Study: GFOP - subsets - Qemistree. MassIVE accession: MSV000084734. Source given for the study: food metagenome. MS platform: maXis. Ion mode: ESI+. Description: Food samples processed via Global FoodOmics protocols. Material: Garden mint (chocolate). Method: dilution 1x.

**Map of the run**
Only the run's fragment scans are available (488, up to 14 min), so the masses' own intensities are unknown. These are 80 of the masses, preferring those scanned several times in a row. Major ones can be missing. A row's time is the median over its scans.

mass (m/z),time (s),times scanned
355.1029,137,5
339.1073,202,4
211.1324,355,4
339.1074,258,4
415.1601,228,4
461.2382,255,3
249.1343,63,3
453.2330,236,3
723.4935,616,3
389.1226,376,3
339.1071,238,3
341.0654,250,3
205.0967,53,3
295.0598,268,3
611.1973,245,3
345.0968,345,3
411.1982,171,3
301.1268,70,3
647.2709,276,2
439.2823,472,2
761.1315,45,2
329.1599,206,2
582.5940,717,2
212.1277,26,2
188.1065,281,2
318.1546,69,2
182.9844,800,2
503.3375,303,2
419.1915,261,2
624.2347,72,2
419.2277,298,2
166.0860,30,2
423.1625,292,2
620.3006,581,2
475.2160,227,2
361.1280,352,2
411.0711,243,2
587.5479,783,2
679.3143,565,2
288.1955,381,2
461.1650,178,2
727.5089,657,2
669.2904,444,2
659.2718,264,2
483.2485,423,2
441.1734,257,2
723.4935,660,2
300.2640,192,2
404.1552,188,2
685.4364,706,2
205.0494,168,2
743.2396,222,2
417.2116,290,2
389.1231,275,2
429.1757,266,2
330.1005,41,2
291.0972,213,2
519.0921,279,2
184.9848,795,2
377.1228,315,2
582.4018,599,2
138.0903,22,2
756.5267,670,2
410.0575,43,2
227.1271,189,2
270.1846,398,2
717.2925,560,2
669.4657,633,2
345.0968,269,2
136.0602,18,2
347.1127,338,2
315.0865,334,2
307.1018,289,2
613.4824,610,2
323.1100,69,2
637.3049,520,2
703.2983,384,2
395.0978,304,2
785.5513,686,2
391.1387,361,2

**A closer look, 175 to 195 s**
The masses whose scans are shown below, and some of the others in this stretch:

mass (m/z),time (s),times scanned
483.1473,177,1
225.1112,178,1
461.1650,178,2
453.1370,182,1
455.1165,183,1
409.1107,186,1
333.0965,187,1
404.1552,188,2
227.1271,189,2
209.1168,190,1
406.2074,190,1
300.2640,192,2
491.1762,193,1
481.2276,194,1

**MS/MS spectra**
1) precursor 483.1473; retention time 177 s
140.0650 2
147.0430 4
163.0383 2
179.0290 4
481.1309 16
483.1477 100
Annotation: Ion formula C20H28NaO12+; adduct and structure open. This ion alone may not settle the call.

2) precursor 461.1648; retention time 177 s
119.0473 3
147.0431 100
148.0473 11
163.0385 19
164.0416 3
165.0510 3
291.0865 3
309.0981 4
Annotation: Ion C20H29O12+, likely [M+H]+ of C20H28O12; structure open. Confidence 0.99. Likely class: Fatty Acyls.
Structure candidates for C20H28O12 [M+H]+, most likely first: O=C(C=Cc1ccc(O)cc1)OCC1OC(OCC(O)C(O)C(O)CO)C(O)C(O)C1O (in silico), p=21% | not listed, p=79%
Peak formulas, by exact mass: 309.0981 C15H17O7+ | 163.0385 C9H7O3+ | 147.0431 C9H7O2+

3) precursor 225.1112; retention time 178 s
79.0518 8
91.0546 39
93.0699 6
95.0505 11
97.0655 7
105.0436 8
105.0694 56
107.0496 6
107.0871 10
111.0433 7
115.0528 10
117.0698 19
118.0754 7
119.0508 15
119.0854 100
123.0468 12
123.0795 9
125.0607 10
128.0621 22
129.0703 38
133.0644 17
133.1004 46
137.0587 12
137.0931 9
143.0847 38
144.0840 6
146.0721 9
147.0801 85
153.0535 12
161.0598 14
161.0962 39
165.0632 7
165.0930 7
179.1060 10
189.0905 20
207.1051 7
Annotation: Ion C12H17O4+, likely [M+H]+ of C12H16O4; structure open. Confidence 0.75.
Peak formulas, by exact mass: 189.0905 C12H13O2+ loss of 2 H2O | 179.1060 C11H15O2+ loss of CH2O2 | 161.0962 C11H13O+ loss of CH2O2 + H2O | 161.0598 C10H9O2+ | 153.0535 C8H9O3+ loss of C4H8O | 147.0801 C10H11O+ loss of C2H6O3 | 143.0847 C11H11+ | 137.0587 C8H9O2+ loss of C4H8O2 | 133.1004 C10H13+ loss of C2H4O4 | 133.0644 C9H9O+ loss of C3H8O3 | 129.0703 C10H9+ | 128.0621 C10H8+• | 123.0795 C8H11O+ | 119.0854 C9H11+ | 117.0698 C9H9+ | 115.0528 C9H7+ | 111.0433 C6H7O2+ | 107.0496 C7H7O+ | 105.0694 C8H9+ | 97.0655 C6H9O+ | 93.0699 C7H9+ | 91.0546 C7H7+

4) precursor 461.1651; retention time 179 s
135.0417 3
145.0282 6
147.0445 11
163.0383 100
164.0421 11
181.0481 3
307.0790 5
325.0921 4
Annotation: Ion C20H29O12+, likely [M+H]+ of C20H28O12; structure open. Confidence 0.99. Likely class: Fatty Acyls.
Structure candidates for C20H28O12 [M+H]+, most likely first: CC(O)(CO)C(O)COC1OC(COC(=O)C=Cc2ccc(O)c(O)c2)C(O)C(O)C1O, p=11% | CC(O)(COC1OC(COC(=O)C=Cc2ccc(O)c(O)c2)C(O)C(O)C1O)C(O)CO (in silico), p=4% | not listed, p=85%
Peak formulas, by exact mass: 163.0383 C9H7O3+ | 147.0445 C9H7O2+ | 145.0282 C9H5O2+

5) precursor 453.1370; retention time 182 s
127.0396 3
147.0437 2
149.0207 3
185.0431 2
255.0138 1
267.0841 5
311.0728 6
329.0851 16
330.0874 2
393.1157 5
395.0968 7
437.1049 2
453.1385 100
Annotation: Ion C19H26NaO11+, likely [M+Na]+ of C19H26O11; structure open. Confidence 0.78. Likely class: Saccharolipids.
Structure candidates for C19H26O11 [M+Na]+, most likely first: COc1ccccc1OC1OC(COC(=O)CC(C)(O)CC(=O)O)C(O)C(O)C1O (in silico), p=11% | COc1ccc(OC2OC(COC(=O)CC(C)(O)CC(=O)O)C(O)C(O)C2O)cc1 (in silico), p=5% | not listed, p=84%
Peak formulas, by exact mass: 453.1385 precursor | 437.1049 C18H22NaO11+ loss of CH4 | 311.0728 C12H16NaO8+ | 255.0138 C10H7O8+ | 185.0431 C8H9O5+ | 149.0207 C6H6NaO3+ | 147.0437 C9H7O2+ | 127.0396 C6H7O3+

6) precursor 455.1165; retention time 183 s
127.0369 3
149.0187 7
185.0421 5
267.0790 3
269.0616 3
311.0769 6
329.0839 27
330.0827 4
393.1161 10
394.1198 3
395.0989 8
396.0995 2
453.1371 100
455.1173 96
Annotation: Ion formula C18H24NaO12+; adduct and structure open.

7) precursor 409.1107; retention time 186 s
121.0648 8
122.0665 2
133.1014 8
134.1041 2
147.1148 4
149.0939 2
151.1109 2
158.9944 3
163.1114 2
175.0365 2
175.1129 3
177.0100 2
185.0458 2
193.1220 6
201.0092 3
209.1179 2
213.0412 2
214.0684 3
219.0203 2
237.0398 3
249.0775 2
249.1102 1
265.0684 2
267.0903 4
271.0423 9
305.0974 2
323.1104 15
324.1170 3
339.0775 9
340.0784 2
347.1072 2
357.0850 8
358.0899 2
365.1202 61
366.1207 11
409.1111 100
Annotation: Ion C17H22NaO10+, likely [M+Na]+ of C17H22O10; structure open. Confidence 0.78.
Peak formulas, by exact mass: 409.1111 precursor | 365.1202 C16H22NaO8+ loss of CO2 | 323.1104 C14H20NaO7+ loss of C3H2O3 | 237.0398 C11H9O6+ | 193.1220 C12H17O2+ | 133.1014 C10H13+ | 121.0648 C8H9O+

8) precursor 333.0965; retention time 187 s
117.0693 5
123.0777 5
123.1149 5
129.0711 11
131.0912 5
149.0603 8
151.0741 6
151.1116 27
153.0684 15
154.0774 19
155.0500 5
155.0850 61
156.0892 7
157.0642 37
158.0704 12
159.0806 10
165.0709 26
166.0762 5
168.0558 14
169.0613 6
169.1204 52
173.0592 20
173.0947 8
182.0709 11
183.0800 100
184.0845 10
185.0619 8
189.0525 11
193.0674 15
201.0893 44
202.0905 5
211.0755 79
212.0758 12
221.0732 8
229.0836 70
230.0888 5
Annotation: Ion C17H17O7+, likely [M+H]+ of C17H16O7; structure open. Confidence 0.82.
Peak formulas, by exact mass: 229.0836 C14H13O3+ | 211.0755 C14H11O2+ | 201.0893 C13H13O2+ | 183.0800 C13H11O+ | 182.0709 C13H10O+• | 173.0947 C12H13O+ | 173.0592 C11H9O2+ | 168.0558 C12H8O+• | 159.0806 C11H11O+ | 157.0642 C11H9O+ | 155.0850 C12H11+ | 154.0774 C12H10+• | 153.0684 C12H9+ | 151.0741 C9H11O2+ | 149.0603 C9H9O2+ | 117.0693 C9H9+

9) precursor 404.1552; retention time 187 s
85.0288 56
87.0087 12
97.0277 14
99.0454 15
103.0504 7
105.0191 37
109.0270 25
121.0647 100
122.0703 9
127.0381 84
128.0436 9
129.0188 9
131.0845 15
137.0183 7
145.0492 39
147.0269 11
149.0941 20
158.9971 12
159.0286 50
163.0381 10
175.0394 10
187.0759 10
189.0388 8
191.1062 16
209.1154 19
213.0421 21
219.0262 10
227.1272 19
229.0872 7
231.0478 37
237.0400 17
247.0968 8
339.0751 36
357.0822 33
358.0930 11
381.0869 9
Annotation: Appears at about the same time as scan 7, and together they fit one molecule, C17H22O10, as [M+Na]+ there and [M+NH4]+ here. The ion is then C17H26NO10+.
Peak formulas, by exact mass: 247.0968 C14H15O4+ | 231.0478 C9H11O7+ | 227.1272 C12H19O4+ | 213.0421 C12H7NO3+• | 209.1154 C12H17O3+ | 191.1062 C12H15O2+ | 189.0388 C7H9O6+ | 187.0759 C12H11O2+ | 175.0394 C10H7O3+ | 163.0381 C9H7O3+ | 159.0286 C6H7O5+ | 145.0492 C6H9O4+ | 131.0845 C10H11+ | 129.0188 C5H5O4+ | 127.0381 C6H7O3+ | 121.0647 C8H9O+ | 109.0270 C6H5O2+ | 105.0191 C3H5O4+ | 97.0277 C5H5O2+ | 85.0288 C4H5O2+

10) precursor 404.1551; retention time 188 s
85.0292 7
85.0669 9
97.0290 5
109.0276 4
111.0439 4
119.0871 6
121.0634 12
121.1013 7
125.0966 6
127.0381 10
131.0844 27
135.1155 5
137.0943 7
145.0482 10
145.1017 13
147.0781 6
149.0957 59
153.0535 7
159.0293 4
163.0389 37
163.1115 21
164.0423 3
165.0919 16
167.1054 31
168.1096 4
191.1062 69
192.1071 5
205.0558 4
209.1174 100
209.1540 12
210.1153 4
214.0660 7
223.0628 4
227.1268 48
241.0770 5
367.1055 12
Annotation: Elutes with scan 7, and the two masses fit one molecule, C17H22O10, as [M+Na]+ there and [M+NH4]+ here. That would make the ion C17H26NO10+.
Structure candidates for C17H22O10 [M+NH4]+, most likely first: Sinapic acid O-glucoside, COc1cc(C=CC(=O)O)cc(OC)c1OC1OC(CO)C(O)C(O)C1O, p=31% | Sinapoylhexoside, COc1cc(C=CC(=O)OC2OC(CO)C(O)C(O)C2O)cc(OC)c1O, p=28% | not listed, p=41%
Peak formulas, by exact mass: 227.1268 C12H19O4+ | 209.1540 C13H21O2+ | 209.1174 C12H17O3+ | 191.1062 C12H15O2+ | 167.1054 C10H15O2+ | 163.1115 C11H15O+ | 163.0389 C9H7O3+ | 153.0535 C8H9O3+ | 149.0957 C10H13O+ | 145.1017 C11H13+ | 145.0482 C6H9O4+ | 135.1155 C10H15+ | 131.0844 C10H11+ | 127.0381 C6H7O3+ | 125.0966 C8H13O+ | 121.1013 C9H13+ | 121.0634 C8H9O+ | 97.0290 C5H5O2+ | 85.0292 C4H5O2+

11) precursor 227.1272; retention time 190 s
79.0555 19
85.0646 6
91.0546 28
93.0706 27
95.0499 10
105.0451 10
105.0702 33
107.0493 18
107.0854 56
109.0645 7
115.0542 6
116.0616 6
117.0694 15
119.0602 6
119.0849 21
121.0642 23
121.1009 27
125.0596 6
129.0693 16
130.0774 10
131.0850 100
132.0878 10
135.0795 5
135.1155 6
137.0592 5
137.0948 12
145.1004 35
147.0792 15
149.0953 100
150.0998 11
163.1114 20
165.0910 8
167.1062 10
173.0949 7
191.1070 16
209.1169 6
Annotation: Putatively 12-hydroxyjasmonic acid (C12H18O4, [M+H]+): O=C(O)CC1CCC(=O)C1CC=CCCO. (Lipids and lipid-like molecules > Fatty Acyls).
Peak formulas, by exact mass: 209.1169 C12H17O3+ loss of H2O | 191.1070 C12H15O2+ loss of 2 H2O | 173.0949 C12H13O+ loss of 3 H2O | 167.1062 C10H15O2+ loss of C2H4O2 | 165.0910 C10H13O2+ loss of C2H6O2 | 163.1114 C11H15O+ loss of CH2O2 + H2O | 149.0953 C10H13O+ loss of C2H6O3 | 147.0792 C10H11O+ | 145.1004 C11H13+ | 137.0948 C9H13O+ loss of C3H6O3 | 135.1155 C10H15+ loss of C2H4O4 | 131.0850 C10H11+ | 130.0774 C10H10+• | 129.0693 C10H9+ | 125.0596 C7H9O2+ | 121.1009 C9H13+ | 121.0642 C8H9O+ | 119.0849 C9H11+ | 117.0694 C9H9+ | 115.0542 C9H7+ | 109.0645 C7H9O+ | 107.0854 C8H11+ | 107.0493 C7H7O+ | 105.0702 C8H9+ | 95.0499 C6H7O+ | 93.0706 C7H9+ | 91.0546 C7H7+ | 85.0646 C5H9O+

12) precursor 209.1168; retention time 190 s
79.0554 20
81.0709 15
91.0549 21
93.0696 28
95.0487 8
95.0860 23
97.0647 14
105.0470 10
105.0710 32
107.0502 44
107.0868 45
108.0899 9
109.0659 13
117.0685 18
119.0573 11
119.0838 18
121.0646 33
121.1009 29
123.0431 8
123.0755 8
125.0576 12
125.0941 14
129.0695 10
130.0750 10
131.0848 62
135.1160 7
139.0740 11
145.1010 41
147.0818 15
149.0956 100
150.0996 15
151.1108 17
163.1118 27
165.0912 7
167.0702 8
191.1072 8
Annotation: Appears at about the same time as scan 11, and together they fit one molecule, C12H18O4, as [M+H]+ there and [M+H-H2O]+ here. That would make the ion C12H17O3+.
Peak formulas, by exact mass: 191.1072 C12H15O2+ loss of H2O | 167.0702 C9H11O3+ loss of C3H6 | 165.0912 C10H13O2+ loss of C2H4O | 163.1118 C11H15O+ loss of CH2O2 | 151.1108 C10H15O+ loss of C2H2O2 | 149.0956 C10H13O+ loss of C2H4O2 | 145.1010 C11H13+ loss of CH2O2 + H2O | 139.0740 C8H11O2+ loss of C4H6O | 135.1160 C10H15+ loss of C2H2O3 | 131.0848 C10H11+ loss of C2H6O3 | 129.0695 C10H9+ | 123.0431 C7H7O2+ loss of C5H10O | 121.1009 C9H13+ loss of C3H4O3 | 121.0646 C8H9O+ loss of C4H8O2 | 117.0685 C9H9+ loss of C3H8O3 | 97.0647 C6H9O+ | 95.0860 C7H11+ | 95.0487 C6H7O+ | 93.0696 C7H9+ | 91.0549 C7H7+

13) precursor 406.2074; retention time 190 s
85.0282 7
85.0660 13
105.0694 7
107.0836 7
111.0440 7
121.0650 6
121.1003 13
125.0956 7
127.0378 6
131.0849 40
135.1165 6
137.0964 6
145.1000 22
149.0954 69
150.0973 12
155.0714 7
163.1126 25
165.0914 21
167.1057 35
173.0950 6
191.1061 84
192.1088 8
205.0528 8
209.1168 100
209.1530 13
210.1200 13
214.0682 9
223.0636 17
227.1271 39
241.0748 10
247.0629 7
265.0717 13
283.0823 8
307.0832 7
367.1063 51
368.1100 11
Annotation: [M+NH4]+ of C18H28O9; probably 12:4+3O fatty acyl hexoside, O=C(O)CC1CCC(=O)C1CC=CCCOC1OC(CO)C(O)C(O)C1O or a near isomer. Confidence 0.71. Likely class: Fatty Acyls.
Structure candidates for C18H28O9 [M+NH4]+, most likely first: 12:4+3O fatty acyl hexoside, O=C(O)CC1CCC(=O)C1CC=CCCOC1OC(CO)C(O)C(O)C1O, p=11% | CC=CC(CC1C(=O)CCC1CC(=O)O)OC1OC(CO)C(O)C(O)C1O, p=6% | beta-Glucopyranosyl-11-hydroxyjasmonic acid, CC(C=CCC1C(=O)CCC1CC(=O)O)OC1OC(CO)C(O)C(O)C1O, p=4% | O=C(O)CC1CCC(=O)C1CC=CCCOC1C(CO)OC(O)C(O)C1O, p=3% | not listed, p=76%
Peak formulas, by exact mass: 227.1271 C12H19O4+ | 223.0636 C14H9NO2+• | 209.1530 C13H21O2+ | 209.1168 C12H17O3+ | 191.1061 C12H15O2+ | 173.0950 C12H13O+ | 167.1057 C10H15O2+ | 165.0914 C10H13O2+ | 149.0954 C10H13O+ | 145.1000 C11H13+ | 137.0964 C9H13O+ | 135.1165 C10H15+ | 131.0849 C10H11+ | 127.0378 C6H7O3+ | 125.0956 C8H13O+ | 121.1003 C9H13+ | 121.0650 C8H9O+ | 111.0440 C6H7O2+ | 105.0694 C8H9+ | 85.0282 C4H5O2+

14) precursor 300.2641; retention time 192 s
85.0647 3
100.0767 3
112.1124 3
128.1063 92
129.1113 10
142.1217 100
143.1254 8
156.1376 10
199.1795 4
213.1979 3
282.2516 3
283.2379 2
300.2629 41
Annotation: Ion C16H34N3O2+; neutral C16H33N3O2, RDBE 2; structure open.
Peak formulas, by exact mass: 300.2629 precursor | 199.1795 C11H23N2O+ | 156.1376 C9H18NO+ | 142.1217 C8H16NO+ | 128.1063 C7H14NO+

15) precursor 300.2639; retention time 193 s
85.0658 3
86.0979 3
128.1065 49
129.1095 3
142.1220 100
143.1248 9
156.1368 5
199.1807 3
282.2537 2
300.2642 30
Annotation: Level 4: C16H33N3O2 | [M+H]+.
Peak formulas, by exact mass: 300.2642 precursor | 156.1368 C9H18NO+ | 142.1220 C8H16NO+ | 128.1065 C7H14NO+

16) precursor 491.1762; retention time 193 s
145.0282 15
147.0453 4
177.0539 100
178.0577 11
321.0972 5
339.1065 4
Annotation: Ion C21H31O13+, likely [M+H]+ of C21H30O13; structure open. Confidence 0.99. Likely class: Fatty Acyls.
Structure candidates for C21H30O13 [M+H]+, most likely first: COc1cc(C=CC(=O)OCC2OC(OCC(O)C(O)C(O)CO)C(O)C(O)C2O)ccc1O (in silico), p=20% | not listed, p=80%
Peak formulas, by exact mass: 177.0539 C10H9O3+ | 145.0282 C9H5O2+

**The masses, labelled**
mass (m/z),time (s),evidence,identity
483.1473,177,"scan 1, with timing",probably [M+Na]+ of the molecule that gives 461.1650 (C20H28O12)
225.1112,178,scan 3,probably C12H16O4 [M+H]+
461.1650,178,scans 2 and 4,probably C20H28O12 [M+H]+
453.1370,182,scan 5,probably C19H26O11 [M+Na]+
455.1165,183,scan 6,probably C18H24NaO12+
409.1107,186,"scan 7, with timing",probably [M+Na]+ of the molecule that gives 404.1552 (C17H22O10)
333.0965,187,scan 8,probably C17H16O7 [M+H]+
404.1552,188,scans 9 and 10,probably C17H22O10 [M+NH4]+
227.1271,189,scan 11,"putatively 12-hydroxyjasmonic acid, C12H18O4 [M+H]+"
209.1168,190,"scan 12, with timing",probably [M+H-H2O]+ of the molecule that gives 227.1271 (putatively 12-hydroxyjasmonic acid)
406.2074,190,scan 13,"likely 12:4+3O fatty acyl hexoside or an isomer, C18H28O9 [M+NH4]+"
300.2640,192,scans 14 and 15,probably C16H33N3O2 [M+H]+
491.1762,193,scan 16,probably C21H30O13 [M+H]+
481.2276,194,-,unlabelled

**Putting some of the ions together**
- At 178 s, 2 masses probably come from one molecule, C20H28O12: 461.1650 [M+H]+ and 483.1473 [M+Na]+.
- At 188 s, 2 masses probably come from one molecule, C17H22O10: 404.1552 [M+NH4]+ and 409.1107 [M+Na]+.
- At 189 s, 2 masses probably come from one molecule, putatively 12-hydroxyjasmonic acid (C12H18O4): 227.1271 [M+H]+ and 209.1168 [M+H-H2O]+.